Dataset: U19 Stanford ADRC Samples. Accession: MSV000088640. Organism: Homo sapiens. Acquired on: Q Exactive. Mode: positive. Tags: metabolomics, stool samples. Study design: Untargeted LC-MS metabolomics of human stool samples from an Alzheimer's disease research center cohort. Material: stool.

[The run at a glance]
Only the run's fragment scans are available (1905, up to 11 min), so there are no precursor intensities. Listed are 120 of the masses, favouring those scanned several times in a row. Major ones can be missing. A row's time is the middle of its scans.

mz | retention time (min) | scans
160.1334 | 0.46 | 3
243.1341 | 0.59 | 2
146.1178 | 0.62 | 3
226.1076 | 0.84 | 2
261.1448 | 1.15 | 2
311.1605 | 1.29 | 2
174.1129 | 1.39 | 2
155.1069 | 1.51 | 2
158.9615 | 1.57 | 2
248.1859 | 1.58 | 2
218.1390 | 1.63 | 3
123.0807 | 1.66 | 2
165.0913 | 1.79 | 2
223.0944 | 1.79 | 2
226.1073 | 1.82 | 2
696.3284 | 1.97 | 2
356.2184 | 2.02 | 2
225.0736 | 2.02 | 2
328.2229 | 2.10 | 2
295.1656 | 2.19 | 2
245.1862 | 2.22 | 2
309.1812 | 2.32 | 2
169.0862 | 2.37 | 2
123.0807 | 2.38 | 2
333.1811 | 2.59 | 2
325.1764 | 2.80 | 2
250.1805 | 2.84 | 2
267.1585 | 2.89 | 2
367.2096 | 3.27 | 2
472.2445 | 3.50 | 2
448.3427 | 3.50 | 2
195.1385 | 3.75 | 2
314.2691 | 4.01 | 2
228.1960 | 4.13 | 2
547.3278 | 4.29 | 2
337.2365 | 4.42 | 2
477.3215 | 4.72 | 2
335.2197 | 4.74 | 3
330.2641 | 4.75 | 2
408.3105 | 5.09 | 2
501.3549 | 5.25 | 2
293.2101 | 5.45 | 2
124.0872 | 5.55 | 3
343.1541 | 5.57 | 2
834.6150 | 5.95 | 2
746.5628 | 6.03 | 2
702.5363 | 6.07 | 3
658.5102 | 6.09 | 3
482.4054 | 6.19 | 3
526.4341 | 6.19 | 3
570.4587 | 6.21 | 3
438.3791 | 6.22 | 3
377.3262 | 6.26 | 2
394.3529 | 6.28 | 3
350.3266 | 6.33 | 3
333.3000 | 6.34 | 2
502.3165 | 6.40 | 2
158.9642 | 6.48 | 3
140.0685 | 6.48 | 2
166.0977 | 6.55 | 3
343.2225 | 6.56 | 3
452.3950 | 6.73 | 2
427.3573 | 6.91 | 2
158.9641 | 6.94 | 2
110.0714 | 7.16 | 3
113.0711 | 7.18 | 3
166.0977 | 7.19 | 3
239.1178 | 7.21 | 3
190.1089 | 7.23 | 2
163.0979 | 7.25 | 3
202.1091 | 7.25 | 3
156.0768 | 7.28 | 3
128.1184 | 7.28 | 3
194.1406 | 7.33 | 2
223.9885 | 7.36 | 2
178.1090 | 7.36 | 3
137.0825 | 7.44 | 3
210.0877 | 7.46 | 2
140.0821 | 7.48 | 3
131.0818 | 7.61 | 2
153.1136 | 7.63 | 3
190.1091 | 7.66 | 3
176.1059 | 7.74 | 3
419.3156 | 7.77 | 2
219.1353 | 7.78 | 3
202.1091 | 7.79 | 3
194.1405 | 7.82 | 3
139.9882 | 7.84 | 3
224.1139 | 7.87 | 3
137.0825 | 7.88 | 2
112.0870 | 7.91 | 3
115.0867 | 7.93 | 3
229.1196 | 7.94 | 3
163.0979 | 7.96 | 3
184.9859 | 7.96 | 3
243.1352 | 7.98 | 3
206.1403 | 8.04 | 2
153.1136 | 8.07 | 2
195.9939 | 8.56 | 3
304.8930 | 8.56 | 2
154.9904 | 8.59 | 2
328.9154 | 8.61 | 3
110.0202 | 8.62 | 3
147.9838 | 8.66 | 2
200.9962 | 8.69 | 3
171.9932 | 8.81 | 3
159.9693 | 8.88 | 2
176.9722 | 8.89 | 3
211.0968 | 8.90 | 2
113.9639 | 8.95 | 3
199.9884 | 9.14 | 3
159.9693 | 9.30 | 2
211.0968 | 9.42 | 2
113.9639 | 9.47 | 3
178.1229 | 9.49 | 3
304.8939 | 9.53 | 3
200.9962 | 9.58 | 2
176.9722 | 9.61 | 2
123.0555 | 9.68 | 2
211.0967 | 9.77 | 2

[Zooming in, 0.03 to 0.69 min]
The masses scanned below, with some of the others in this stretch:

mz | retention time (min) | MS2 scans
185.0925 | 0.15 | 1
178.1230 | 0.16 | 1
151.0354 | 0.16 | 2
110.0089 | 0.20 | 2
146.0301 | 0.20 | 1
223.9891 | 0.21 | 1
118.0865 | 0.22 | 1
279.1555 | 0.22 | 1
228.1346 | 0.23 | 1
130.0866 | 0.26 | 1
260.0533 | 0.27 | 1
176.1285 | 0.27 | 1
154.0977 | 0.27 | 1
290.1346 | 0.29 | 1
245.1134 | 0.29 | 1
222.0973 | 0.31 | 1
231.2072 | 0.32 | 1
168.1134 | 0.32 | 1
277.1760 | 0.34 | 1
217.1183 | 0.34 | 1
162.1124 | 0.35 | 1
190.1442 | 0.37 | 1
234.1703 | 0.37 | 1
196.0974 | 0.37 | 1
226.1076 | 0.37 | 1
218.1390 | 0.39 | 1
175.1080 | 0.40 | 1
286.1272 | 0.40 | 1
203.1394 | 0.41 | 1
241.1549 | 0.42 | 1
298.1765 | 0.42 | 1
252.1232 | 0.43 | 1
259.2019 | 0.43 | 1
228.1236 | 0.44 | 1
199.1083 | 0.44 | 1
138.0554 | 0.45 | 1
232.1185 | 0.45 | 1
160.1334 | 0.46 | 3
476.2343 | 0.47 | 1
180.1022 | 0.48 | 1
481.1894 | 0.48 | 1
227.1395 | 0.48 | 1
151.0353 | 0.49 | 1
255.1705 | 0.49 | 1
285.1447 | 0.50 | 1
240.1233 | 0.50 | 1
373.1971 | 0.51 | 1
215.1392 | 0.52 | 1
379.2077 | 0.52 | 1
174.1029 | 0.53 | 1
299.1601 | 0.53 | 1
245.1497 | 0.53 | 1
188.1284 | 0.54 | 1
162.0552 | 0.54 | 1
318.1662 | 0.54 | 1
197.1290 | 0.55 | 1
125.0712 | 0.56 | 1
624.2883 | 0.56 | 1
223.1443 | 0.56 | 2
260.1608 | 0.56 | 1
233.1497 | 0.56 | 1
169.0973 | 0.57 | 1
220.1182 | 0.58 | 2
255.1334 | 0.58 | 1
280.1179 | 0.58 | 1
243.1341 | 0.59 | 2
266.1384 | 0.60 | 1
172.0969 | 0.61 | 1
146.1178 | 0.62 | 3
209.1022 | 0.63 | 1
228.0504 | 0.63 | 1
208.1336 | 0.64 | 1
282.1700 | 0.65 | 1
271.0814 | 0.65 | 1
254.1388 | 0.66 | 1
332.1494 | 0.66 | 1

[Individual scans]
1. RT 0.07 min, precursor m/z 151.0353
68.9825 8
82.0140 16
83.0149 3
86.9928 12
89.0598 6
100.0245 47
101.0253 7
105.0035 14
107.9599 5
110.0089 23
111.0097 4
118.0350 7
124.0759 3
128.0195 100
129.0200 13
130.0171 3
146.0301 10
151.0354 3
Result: Likely magnesium adduct ion: MgC5H7N2O2+.

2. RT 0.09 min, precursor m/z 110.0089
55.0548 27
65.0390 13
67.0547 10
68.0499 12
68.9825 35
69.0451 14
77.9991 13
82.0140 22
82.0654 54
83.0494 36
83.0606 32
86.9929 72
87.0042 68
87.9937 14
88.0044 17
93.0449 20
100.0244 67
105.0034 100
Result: Likely magnesium adduct ion: MgC3H4NO2+.

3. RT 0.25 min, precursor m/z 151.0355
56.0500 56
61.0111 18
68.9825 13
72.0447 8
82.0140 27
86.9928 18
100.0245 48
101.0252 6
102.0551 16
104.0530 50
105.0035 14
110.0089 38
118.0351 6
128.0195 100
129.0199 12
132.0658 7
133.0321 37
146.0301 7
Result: Likely magnesium adduct ion: MgC5H7N2O2+. This scan alone may not settle the call.

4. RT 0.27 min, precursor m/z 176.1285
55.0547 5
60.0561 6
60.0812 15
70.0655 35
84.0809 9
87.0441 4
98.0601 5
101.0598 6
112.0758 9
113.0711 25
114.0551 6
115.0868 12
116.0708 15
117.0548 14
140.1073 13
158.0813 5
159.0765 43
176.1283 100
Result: Ion C8H18NO3+, likely [M+H]+ of C8H17NO3; structure open.
Assigned peaks: 55.0547 = C4H7+; 60.0812 = C3H10N+; 70.0655 = C4H8N+; 84.0809 = C5H10N+ (C3H8O3 lost); 87.0441 = C4H7O2+ (C4H11NO lost); 98.0601 = C5H8NO+; 101.0598 = C5H9O2+ (C3H9NO lost); 112.0758 = C6H10NO+; 114.0551 = C5H8NO2+; 116.0708 = C5H10NO2+ (C3H8O lost); 117.0548 = C5H9O3+ (C3H9N lost); 140.1073 = C8H14NO+ (2 H2O lost); 176.1283 = precursor
Candidates for C8H17NO3 [M+H]+, with the chance of each: 5-(2-hydroxypropylamino)pentanoic acid, CC(O)CNCCCCC(=O)O, p=24%; 5-(3-hydroxypropylamino)pentanoic acid, O=C(O)CCCCNCCCO, p=4%; other, p=72%

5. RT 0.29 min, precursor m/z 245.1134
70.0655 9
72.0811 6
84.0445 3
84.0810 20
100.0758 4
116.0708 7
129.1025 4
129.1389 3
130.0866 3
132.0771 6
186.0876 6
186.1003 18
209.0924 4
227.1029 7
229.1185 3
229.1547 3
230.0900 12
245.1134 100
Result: Ion C10H17N2O5+, likely [M+H]+ of C10H16N2O5; structure open.
Assigned peaks: 70.0655 = C4H8N+; 72.0811 = C4H10N+; 84.0445 = C4H6NO+; 84.0810 = C5H10N+; 100.0758 = C5H10NO+; 116.0708 = C5H10NO2+; 129.1025 = C6H13N2O+; 129.1389 = C7H17N2+; 130.0866 = C6H12NO2+; 209.0924 = C10H13N2O3+ (2 H2O lost); 227.1029 = C10H15N2O4+ (H2O lost); 230.0900 = C9H14N2O5+•; 245.1134 = precursor
Candidates for C10H16N2O5 [M+H]+, with the chance of each: Palythine, COC1=C(N)CC(O)(CO)CC1=NCC(=O)O, p=13%; Prolylglutamic acid, O=C(O)CCC(NC(=O)C1CCCN1)C(=O)O, p=7%; other, p=80%

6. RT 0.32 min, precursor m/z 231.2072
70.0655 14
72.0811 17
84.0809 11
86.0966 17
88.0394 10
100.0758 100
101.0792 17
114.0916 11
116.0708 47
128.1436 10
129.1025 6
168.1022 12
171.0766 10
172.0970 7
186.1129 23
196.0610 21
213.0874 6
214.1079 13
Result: Tentative composition C12H27N2O2+.
Assigned peaks: 70.0655 = C4H8N+; 72.0811 = C4H10N+; 84.0809 = C5H10N+; 86.0966 = C5H12N+; 88.0394 = C3H6NO2+; 100.0758 = C5H10NO+; 114.0916 = C6H12NO+; 116.0708 = C5H10NO2+; 128.1436 = C8H18N+; 129.1025 = C6H13N2O+

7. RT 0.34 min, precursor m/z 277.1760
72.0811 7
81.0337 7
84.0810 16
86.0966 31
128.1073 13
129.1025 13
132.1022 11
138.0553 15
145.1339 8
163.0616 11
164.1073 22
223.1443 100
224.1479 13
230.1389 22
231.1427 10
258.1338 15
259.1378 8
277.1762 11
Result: Ion C12H25N2O5+, likely [M+H]+ of C12H24N2O5; structure open. This scan alone may not settle the call.
Assigned peaks: 72.0811 = C4H10N+; 81.0337 = C5H5O+; 84.0810 = C5H10N+; 86.0966 = C5H12N+; 128.1073 = C7H14NO+; 129.1025 = C6H13N2O+; 132.1022 = C6H14NO2+; 138.0553 = C7H8NO2+; 145.1339 = C7H17N2O+; 164.1073 = C10H14NO+; 223.1443 = C12H19N2O2+ (3 H2O lost); 230.1389 = C11H20NO4+ (CH5NO lost); 277.1762 = precursor
Candidates for C12H24N2O5 [M+H]+, with the chance of each: CC(=O)NCCCCCNCC(=O)C(O)C(O)CO (in silico), p=10%; other, p=90%

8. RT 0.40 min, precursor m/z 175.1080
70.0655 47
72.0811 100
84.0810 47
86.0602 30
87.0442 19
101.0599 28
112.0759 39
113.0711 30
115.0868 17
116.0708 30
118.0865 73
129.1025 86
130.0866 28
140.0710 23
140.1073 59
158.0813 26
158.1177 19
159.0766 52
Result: [M+H]+ of C7H14N2O3; probably Gly-Val, CC(C)C(NC(=O)CN)C(=O)O or a near isomer.
Assigned peaks: 70.0655 = C4H8N+; 72.0811 = C4H10N+; 84.0810 = C5H10N+ (C2H5NO3 lost); 86.0602 = C4H8NO+ (C3H7NO2 lost); 87.0442 = C4H7O2+ (C3H8N2O lost); 101.0599 = C5H9O2+ (C2H6N2O lost); 112.0759 = C6H10NO+ (CH5NO2 lost); 113.0711 = C5H9N2O+ (C2H6O2 lost); 115.0868 = C5H11N2O+ (C2H4O2 lost); 116.0708 = C5H10NO2+ (C2H5NO lost); 118.0865 = C5H12NO2+ (C2H3NO lost); 129.1025 = C6H13N2O+ (CH2O2 lost); 130.0866 = C6H12NO2+ (CH3NO lost); 140.0710 = C7H10NO2+ (H2O + NH3 lost); 158.0813 = C7H12NO3+ (NH3 lost); 159.0766 = C6H11N2O3+ (CH4 lost)

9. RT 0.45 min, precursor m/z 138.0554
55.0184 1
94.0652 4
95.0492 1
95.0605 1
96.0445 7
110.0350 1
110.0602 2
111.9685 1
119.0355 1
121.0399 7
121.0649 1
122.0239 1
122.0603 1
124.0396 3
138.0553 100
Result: Tentative composition C7H8NO2+.
Assigned peaks: 55.0184 = C3H3O+ (C4H5NO lost); 94.0652 = C6H8N+ (CO2 lost); 95.0492 = C6H7O+ (HNCO lost); 96.0445 = C5H6NO+ (C2H2O lost); 110.0602 = C6H8NO+ (CO lost); 122.0239 = C6H4NO2+ (CH4 lost); 124.0396 = C6H6NO2+ (CH2 lost); 138.0553 = precursor

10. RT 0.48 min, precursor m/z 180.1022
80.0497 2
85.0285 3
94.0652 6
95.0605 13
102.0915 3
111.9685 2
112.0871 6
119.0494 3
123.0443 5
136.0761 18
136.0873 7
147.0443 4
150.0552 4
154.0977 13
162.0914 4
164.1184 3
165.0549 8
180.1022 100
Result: Ion C10H14NO2+, likely [M+H]+ of C10H13NO2; structure open.

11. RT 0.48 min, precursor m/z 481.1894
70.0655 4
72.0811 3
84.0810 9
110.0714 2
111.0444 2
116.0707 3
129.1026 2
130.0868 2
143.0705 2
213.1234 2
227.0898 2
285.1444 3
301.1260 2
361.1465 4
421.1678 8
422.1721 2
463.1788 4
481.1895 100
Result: Mass differences fit H2O to 463.1788, C2H4O2 to 421.1678, C6H12O6 to 301.1260. By mass alone: 143.0705 C7H11O3+, 130.0868 C6H12NO2+, 129.1026 C6H13N2O+, 116.0707 C5H10NO2+, 111.0444 C6H7O2+, 110.0714 C5H8N3+, 84.0810 C5H10N+, 72.0811 C4H10N+, 70.0655 C4H8N+. Commonly read as 110.0714 (histidine immonium), 84.0810 (lysine or pipecolate immonium), 70.0655 (proline immonium), though other structures fit.

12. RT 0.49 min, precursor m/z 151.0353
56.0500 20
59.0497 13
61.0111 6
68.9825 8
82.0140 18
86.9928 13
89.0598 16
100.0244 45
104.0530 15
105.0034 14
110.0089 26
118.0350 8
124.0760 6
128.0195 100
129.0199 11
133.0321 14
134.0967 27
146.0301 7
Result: Likely magnesium adduct ion: MgC5H7N2O2+. This scan alone may not settle the call.

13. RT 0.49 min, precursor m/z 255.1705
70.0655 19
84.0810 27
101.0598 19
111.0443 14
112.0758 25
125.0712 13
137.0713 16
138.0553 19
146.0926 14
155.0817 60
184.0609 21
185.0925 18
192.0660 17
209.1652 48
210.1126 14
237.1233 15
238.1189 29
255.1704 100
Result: Ion C13H23N2O3+, likely [M+H]+ of C13H22N2O3; structure open.
Assigned peaks: 70.0655 = C4H8N+; 84.0810 = C5H10N+; 101.0598 = C5H9O2+; 111.0443 = C6H7O2+; 112.0758 = C6H10NO+; 125.0712 = C6H9N2O+; 137.0713 = C7H9N2O+; 138.0553 = C7H8NO2+; 155.0817 = C7H11N2O2+; 185.0925 = C8H13N2O3+ (C5H10 lost); 209.1652 = C12H21N2O+ (CH2O2 lost); 210.1126 = C11H16NO3+ (C2H7N lost); 255.1704 = precursor

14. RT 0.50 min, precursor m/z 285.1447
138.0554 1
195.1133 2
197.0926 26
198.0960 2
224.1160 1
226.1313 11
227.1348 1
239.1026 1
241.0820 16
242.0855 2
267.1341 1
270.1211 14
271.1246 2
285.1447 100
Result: Neutral formula C13H20N2O5 ([M+H]+); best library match Palythene, SMILES CC=CNC1=C(OC)C(=NCC(=O)O)CC(O)(CO)C1. The spectrum does not separate it from CCC=NC1=C(OC)C(=NCC(=O)O)CC(O)(CO)C1.
Assigned peaks: 138.0554 = C7H8NO2+; 195.1133 = C10H15N2O2+ (C3H6O3 lost); 197.0926 = C9H13N2O3+ (C4H8O2 lost); 226.1313 = C11H18N2O3+•; 239.1026 = C11H15N2O4+ (C2H6O lost); 241.0820 = C10H13N2O5+ (C3H8 lost); 267.1341 = C13H19N2O4+ (H2O lost); 270.1211 = C12H18N2O5+•; 285.1447 = precursor

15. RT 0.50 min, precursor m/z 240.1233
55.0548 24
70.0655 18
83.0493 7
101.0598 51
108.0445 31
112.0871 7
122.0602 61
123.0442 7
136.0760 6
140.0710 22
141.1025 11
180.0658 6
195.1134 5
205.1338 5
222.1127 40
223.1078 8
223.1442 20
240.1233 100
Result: Ion formula C12H18NO4+; adduct and structure open.
Assigned peaks: 55.0548 = C4H7+; 70.0655 = C4H8N+; 83.0493 = C5H7O+; 101.0598 = C5H9O2+; 108.0445 = C6H6NO+; 122.0602 = C7H8NO+; 123.0442 = C7H7O2+; 136.0760 = C8H10NO+; 140.0710 = C7H10NO2+; 180.0658 = C9H10NO3+ (C3H8O lost); 222.1127 = C12H16NO3+ (H2O lost); 240.1233 = precursor

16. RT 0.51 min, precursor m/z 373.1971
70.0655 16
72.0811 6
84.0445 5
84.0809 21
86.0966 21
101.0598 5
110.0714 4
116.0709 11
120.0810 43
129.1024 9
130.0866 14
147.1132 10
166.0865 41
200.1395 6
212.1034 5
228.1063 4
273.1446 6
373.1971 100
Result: Ranked ion formulas (unconfirmed): C17H29N2O7+ 0.51. If C17H29N2O7+: assigned product ions: 273.1446 C12H21N2O5+, 166.0865 C9H12NO2+, 147.1132 C6H15N2O2+, 130.0866 C6H12NO2+, 129.1024 C6H13N2O+, 120.0810 C8H10N+, 116.0709 C5H10NO2+, 101.0598 C5H9O2+, 86.0966 C5H12N+, 84.0809 C5H10N+, 84.0445 C4H6NO+, 72.0811 C4H10N+, 70.0655 C4H8N+.

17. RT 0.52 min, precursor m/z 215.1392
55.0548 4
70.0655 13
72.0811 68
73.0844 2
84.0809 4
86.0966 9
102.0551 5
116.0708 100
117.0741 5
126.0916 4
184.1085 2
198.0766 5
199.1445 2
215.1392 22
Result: [M+H]+, C10H18N2O3, C(=O)(C(N)C(C)C)N1CCCC1C(=O)O, Valylproline [level 2] Stereochemistry is not determined.
Assigned peaks: 55.0548 = C4H7+; 70.0655 = C4H8N+ pyrrolinium (proline/pyrrolidine immonium); 72.0811 = C4H10N+ valine immonium; 84.0809 = C5H10N+; 86.0966 = C5H12N+; 116.0708 = C5H10NO2+ (*N1CCCC1C(=O)O); 215.1392 = precursor

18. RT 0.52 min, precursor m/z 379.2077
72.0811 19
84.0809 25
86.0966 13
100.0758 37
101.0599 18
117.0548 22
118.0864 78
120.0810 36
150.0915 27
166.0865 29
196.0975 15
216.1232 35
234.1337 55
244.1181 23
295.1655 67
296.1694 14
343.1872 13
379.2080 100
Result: Ion C16H31N2O8+, likely [M+H]+ of C16H30N2O8; structure open.
Assigned peaks: 72.0811 = C4H10N+; 84.0809 = C5H10N+; 86.0966 = C5H12N+; 100.0758 = C5H10NO+; 101.0599 = C5H9O2+; 117.0548 = C5H9O3+; 118.0864 = C5H12NO2+; 120.0810 = C8H10N+; 150.0915 = C9H12NO+; 166.0865 = C9H12NO2+; 196.0975 = C10H14NO3+; 216.1232 = C10H18NO4+; 234.1337 = C10H20NO5+; 244.1181 = C11H18NO5+; 295.1655 = C15H23N2O4+; 343.1872 = C16H27N2O6+ (2 H2O lost); 379.2080 = precursor
Candidates for C16H30N2O8 [M+H]+, with the chance of each: CC(C)C(NC(=O)C(NCC(=O)C(O)C(O)C(O)CO)C(C)C)C(=O)O (in silico), p=14%; other, p=86%

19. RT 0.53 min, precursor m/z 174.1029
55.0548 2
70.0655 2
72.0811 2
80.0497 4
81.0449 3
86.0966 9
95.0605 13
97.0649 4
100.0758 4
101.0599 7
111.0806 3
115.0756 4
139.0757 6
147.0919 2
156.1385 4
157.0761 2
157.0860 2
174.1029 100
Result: Tentative composition C10H12N3+. This spectrum alone may not be enough to confirm it.

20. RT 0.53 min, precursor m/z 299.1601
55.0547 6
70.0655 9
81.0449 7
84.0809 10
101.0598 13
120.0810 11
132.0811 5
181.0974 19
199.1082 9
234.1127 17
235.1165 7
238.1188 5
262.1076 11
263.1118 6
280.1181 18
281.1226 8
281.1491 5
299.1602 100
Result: Tentative composition C14H23N2O5+. This ion alone may not settle the call.
Assigned peaks: 55.0547 = C4H7+; 70.0655 = C4H8N+; 81.0449 = C4H5N2+; 84.0809 = C5H10N+; 101.0598 = C5H9O2+; 120.0810 = C8H10N+; 132.0811 = C9H10N+; 181.0974 = C9H13N2O2+; 199.1082 = C9H15N2O3+; 234.1127 = C13H16NO3+; 281.1491 = C14H21N2O4+ (H2O lost); 299.1602 = precursor

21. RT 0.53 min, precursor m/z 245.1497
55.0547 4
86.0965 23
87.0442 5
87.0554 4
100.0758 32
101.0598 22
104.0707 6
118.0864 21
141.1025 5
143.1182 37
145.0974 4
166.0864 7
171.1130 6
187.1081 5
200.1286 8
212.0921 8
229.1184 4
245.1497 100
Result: Ion formula C11H21N2O4+; adduct and structure open. Likely class: Carboxylic acids and derivatives.
Assigned peaks: 55.0547 = C4H7+; 86.0965 = C5H12N+; 87.0442 = C4H7O2+; 87.0554 = C3H7N2O+; 100.0758 = C5H10NO+; 101.0598 = C5H9O2+; 104.0707 = C4H10NO2+; 118.0864 = C5H12NO2+; 141.1025 = C7H13N2O+; 143.1182 = C7H15N2O+; 145.0974 = C6H13N2O2+; 166.0864 = C9H12NO2+; 171.1130 = C8H15N2O2+ (C3H6O2 lost); 187.1081 = C8H15N2O3+ (C3H6O lost); 200.1286 = C10H18NO3+ (CH3NO lost); 229.1184 = C10H17N2O4+ (CH4 lost); 245.1497 = precursor

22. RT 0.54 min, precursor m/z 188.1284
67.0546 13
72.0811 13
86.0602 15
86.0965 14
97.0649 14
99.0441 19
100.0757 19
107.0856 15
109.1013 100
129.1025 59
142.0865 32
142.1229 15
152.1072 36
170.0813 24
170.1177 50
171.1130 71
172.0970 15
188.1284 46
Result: Ion C9H18NO3+, likely [M+H]+ of C9H17NO3; structure open.
Assigned peaks: 67.0546 = C5H7+; 72.0811 = C4H10N+; 86.0602 = C4H8NO+; 86.0965 = C5H12N+; 97.0649 = C6H9O+ (C3H9NO2 lost); 99.0441 = C5H7O2+ (C4H11NO lost); 100.0757 = C5H10NO+ (C4H8O2 lost); 107.0856 = C8H11+; 109.1013 = C8H13+ (CH5NO3 lost); 142.0865 = C7H12NO2+ (C2H6O lost); 142.1229 = C8H16NO+ (CH2O2 lost); 152.1072 = C9H14NO+ (2 H2O lost); 170.1177 = C9H16NO2+ (H2O lost); 172.0970 = C8H14NO3+ (CH4 lost); 188.1284 = precursor

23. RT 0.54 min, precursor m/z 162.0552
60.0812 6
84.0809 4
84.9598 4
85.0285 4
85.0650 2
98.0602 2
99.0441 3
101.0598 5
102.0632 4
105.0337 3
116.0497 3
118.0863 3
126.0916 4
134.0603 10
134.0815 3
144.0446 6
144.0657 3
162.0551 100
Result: Ion C9H8NO2+, likely [M+H]+ of C9H7NO2; structure open.

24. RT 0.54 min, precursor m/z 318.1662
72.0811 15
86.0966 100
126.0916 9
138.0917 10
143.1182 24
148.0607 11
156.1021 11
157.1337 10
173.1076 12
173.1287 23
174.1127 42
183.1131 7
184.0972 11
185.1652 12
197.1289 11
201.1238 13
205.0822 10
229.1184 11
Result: Ion C13H24N3O6+, likely [M+H]+ of C13H23N3O6; structure open.
Assigned peaks: 72.0811 = C4H10N+; 86.0966 = C5H12N+; 126.0916 = C7H12NO+; 138.0917 = C8H12NO+; 143.1182 = C7H15N2O+; 148.0607 = C5H10NO4+; 156.1021 = C8H14NO2+; 157.1337 = C8H17N2O+; 173.1076 = C11H13N2+; 173.1287 = C8H17N2O2+; 174.1127 = C8H16NO3+; 183.1131 = C9H15N2O2+; 184.0972 = C9H14NO3+; 185.1652 = C10H21N2O+; 197.1289 = C10H17N2O2+; 201.1238 = C9H17N2O3+; 205.0822 = C7H13N2O5+; 229.1184 = C10H17N2O4+ (C3H7NO2 lost)

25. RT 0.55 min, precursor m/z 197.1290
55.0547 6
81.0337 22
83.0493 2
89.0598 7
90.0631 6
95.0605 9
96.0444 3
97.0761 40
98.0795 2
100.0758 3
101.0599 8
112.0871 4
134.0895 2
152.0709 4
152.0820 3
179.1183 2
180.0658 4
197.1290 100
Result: Mass differences fit C2H7N to 152.0709. Ranked ion formulas (unconfirmed): C10H17N2O2+ 0.84. If C10H17N2O2+: fragments: 179.1183 C10H15N2O+, 152.0709 C8H10NO2+, 101.0599 C5H9O2+, 100.0758 C5H10NO+, 97.0761 C5H9N2+, 96.0444 C5H6NO+, 95.0605 C5H7N2+, 83.0493 C5H7O+, 81.0337 C5H5O+, 55.0547 C4H7+.

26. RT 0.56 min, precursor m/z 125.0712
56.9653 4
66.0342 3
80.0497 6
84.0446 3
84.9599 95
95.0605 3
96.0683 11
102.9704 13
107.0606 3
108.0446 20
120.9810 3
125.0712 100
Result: Ion C6H9N2O+, likely [M+H]+ of C6H8N2O; structure open.

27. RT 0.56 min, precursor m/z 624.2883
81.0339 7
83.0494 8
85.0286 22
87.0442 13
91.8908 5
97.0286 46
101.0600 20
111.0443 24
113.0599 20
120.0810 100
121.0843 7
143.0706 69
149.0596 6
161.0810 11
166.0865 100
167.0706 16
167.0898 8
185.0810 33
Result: By mass alone: 143.0706 C7H11O3+, 120.0810 C8H10N+, 113.0599 C6H9O2+, 111.0443 C6H7O2+, 101.0600 C5H9O2+, 97.0286 C5H5O2+, 87.0442 C4H7O2+, 85.0286 C4H5O2+, 83.0494 C5H7O+, 81.0339 C5H5O+. Commonly read as 120.0810 (phenylalanine immonium), though other structures fit. Ranked ion formulas (unconfirmed): C27H46NO15+ 0.41.

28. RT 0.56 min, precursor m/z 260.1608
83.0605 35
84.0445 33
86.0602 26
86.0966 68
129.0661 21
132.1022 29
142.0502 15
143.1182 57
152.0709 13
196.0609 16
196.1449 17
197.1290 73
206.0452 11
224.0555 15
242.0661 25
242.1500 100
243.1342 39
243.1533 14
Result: Ion C11H22N3O4+, likely [M+H]+ of C11H21N3O4; structure open.
Assigned peaks: 83.0605 = C4H7N2+; 84.0445 = C4H6NO+; 86.0602 = C4H8NO+; 86.0966 = C5H12N+; 129.0661 = C5H9N2O2+; 132.1022 = C6H14NO2+; 142.0502 = C6H8NO3+; 143.1182 = C7H15N2O+; 152.0709 = C8H10NO2+; 196.1449 = C10H18N3O+ (CH2O2 + H2O lost); 197.1290 = C10H17N2O2+ (CH5NO2 lost); 242.1500 = C11H20N3O3+ (H2O lost); 243.1342 = C11H19N2O4+ (NH3 lost)
Candidates for C11H21N3O4 [M+H]+, with the chance of each: Gln-Ile, CCC(C)C(NC(=O)C(N)CCC(N)=O)C(=O)O, p=10%; Gln-Leu, CC(C)CC(NC(=O)C(N)CCC(N)=O)C(=O)O, p=6%; other, p=84%

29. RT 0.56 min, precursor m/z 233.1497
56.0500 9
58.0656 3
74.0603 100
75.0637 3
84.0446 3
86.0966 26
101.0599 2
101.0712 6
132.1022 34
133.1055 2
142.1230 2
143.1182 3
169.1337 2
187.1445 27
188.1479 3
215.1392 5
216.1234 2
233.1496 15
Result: Ion C10H21N2O4+, likely [M+H]+ of C10H20N2O4; structure open.
Assigned peaks: 56.0500 = C3H6N+; 74.0603 = C3H8NO+; 86.0966 = C5H12N+; 101.0712 = C4H9N2O+; 132.1022 = C6H14NO2+; 187.1445 = C9H19N2O2+ (CH2O2 lost); 215.1392 = C10H19N2O3+ (H2O lost); 233.1496 = precursor

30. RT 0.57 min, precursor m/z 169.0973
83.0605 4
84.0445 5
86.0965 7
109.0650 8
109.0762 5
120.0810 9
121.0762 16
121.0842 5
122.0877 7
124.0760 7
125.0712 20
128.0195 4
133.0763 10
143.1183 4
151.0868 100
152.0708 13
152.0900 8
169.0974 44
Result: Ion C8H13N2O2+, likely [M+H]+ of C8H12N2O2; structure open.
Assigned peaks: 83.0605 = C4H7N2+ (C4H6O2 lost); 84.0445 = C4H6NO+ (C4H7NO lost); 86.0965 = C5H12N+ (C3HNO2 lost); 109.0650 = C7H9O+ (CH4N2O lost); 109.0762 = C6H9N2+ (C2H4O2 lost); 121.0762 = C7H9N2+ (CH4O2 lost); 124.0760 = C7H10NO+ (CH3NO lost); 125.0712 = C6H9N2O+ (C2H4O lost); 133.0763 = C8H9N2+ (2 H2O lost); 151.0868 = C8H11N2O+ (H2O lost); 152.0708 = C8H10NO2+ (NH3 lost); 169.0974 = precursor
Candidates for C8H12N2O2 [M+H]+, with the chance of each: 2-[5-(2-hydroxyethyl)pyrazin-2-yl]ethanol, OCCc1cnc(CCO)cn1, p=11%; other, p=89%

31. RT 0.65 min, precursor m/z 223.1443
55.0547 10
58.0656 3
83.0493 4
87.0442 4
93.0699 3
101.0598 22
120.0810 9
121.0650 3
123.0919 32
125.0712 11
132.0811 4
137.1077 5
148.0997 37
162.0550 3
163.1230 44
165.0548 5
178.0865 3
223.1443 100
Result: Ion formula C12H19N2O2+; adduct and structure open.
Assigned peaks: 55.0547 = C4H7+; 58.0656 = C3H8N+; 83.0493 = C5H7O+; 87.0442 = C4H7O2+; 93.0699 = C7H9+; 101.0598 = C5H9O2+; 120.0810 = C8H10N+; 121.0650 = C8H9O+; 123.0919 = C7H11N2+; 125.0712 = C6H9N2O+ (C6H10O lost); 132.0811 = C9H10N+ (C3H9NO2 lost); 137.1077 = C8H13N2+ (C4H6O2 lost); 148.0997 = C9H12N2+•; 163.1230 = C10H15N2+ (C2H4O2 lost); 178.0865 = C10H12NO2+ (C2H7N lost); 223.1443 = precursor

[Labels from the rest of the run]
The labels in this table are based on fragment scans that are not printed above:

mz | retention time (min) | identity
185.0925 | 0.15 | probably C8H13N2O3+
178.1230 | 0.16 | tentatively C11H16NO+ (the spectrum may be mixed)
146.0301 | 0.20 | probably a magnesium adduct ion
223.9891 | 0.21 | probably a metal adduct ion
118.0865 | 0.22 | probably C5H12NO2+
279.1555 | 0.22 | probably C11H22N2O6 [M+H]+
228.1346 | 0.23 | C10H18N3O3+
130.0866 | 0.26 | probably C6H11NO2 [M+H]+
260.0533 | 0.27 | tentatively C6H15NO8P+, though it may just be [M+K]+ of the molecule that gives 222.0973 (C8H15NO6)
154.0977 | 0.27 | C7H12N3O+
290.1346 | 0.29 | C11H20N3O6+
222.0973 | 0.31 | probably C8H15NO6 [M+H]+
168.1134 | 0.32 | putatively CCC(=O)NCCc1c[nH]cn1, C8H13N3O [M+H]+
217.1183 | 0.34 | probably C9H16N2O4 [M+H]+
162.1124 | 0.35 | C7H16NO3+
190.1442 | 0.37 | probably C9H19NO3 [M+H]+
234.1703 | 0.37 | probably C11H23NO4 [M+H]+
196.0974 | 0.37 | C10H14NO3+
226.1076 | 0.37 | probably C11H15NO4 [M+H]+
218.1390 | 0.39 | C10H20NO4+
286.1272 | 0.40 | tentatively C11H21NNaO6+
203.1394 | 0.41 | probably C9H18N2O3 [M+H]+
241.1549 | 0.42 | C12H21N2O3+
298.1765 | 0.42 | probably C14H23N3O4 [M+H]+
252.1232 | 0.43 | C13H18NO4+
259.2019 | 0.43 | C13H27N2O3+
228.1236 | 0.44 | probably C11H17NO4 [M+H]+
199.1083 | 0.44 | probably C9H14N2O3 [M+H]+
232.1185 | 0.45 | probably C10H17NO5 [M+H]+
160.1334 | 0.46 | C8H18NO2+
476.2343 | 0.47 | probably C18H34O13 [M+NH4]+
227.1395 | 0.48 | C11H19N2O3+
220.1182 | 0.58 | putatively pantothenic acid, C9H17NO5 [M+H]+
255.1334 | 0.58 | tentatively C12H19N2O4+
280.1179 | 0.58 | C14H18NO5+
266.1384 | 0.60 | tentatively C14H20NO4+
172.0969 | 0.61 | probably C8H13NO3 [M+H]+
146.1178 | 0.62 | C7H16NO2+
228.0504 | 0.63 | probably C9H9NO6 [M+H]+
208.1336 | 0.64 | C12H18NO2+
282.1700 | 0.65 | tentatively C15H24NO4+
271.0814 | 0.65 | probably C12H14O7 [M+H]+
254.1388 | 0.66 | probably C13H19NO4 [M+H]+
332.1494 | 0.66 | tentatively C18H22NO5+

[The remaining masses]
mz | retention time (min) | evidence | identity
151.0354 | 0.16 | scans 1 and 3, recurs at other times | probably a magnesium adduct ion (perhaps background, or a peak's tail)
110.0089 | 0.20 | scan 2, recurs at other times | probably a magnesium adduct ion (perhaps background, or a peak's tail)
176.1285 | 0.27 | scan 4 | probably C8H17NO3 [M+H]+
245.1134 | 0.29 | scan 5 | probably C10H16N2O5 [M+H]+
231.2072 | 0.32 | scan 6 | tentatively C12H27N2O2+
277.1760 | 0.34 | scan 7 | probably C12H24N2O5 [M+H]+
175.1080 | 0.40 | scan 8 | likely Gly-Val or an isomer, C7H14N2O3 [M+H]+
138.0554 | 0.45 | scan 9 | tentatively C7H8NO2+
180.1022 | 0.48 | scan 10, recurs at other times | probably C10H13NO2 [M+H]+ (perhaps background, or a peak's tail)
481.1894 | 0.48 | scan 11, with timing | probably [M+Na]+ of the molecule that gives 476.2343 (C18H34O13)
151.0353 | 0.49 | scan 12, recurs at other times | probably a magnesium adduct ion (perhaps background, or a peak's tail)
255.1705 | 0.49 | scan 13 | probably C13H22N2O3 [M+H]+
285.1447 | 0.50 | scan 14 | putatively Palythene or an isomer, C13H20N2O5 [M+H]+
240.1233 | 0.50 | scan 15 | C12H18NO4+
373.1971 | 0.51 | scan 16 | unknown
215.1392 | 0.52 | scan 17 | putatively Valylproline, C10H18N2O3 [M+H]+
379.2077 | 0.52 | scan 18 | probably C16H30N2O8 [M+H]+
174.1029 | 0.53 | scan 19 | tentatively C10H12N3+
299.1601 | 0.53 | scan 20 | tentatively C14H23N2O5+
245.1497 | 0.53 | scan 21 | C11H21N2O4+
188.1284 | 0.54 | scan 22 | probably C9H17NO3 [M+H]+
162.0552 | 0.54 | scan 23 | probably C9H7NO2 [M+H]+
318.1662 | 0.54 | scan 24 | probably C13H23N3O6 [M+H]+
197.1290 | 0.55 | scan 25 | unknown
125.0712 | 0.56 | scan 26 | probably C6H8N2O [M+H]+
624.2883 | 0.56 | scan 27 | unknown
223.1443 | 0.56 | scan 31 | C12H19N2O2+
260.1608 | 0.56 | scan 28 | probably C11H21N3O4 [M+H]+
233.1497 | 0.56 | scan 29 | probably C10H20N2O4 [M+H]+
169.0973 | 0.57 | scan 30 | probably C8H12N2O2 [M+H]+
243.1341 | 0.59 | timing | probably [M+H-NH3]+ of the molecule that gives 260.1608 (C11H21N3O4)
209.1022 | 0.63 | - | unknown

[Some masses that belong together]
- At 0.47 min, 2 masses probably come from one molecule, C18H34O13: 476.2343 [M+NH4]+ and 481.1894 [M+Na]+.
- At 0.56 min, 2 masses probably come from one molecule, C11H21N3O4: 260.1608 [M+H]+ and 243.1341 [M+H-NH3]+.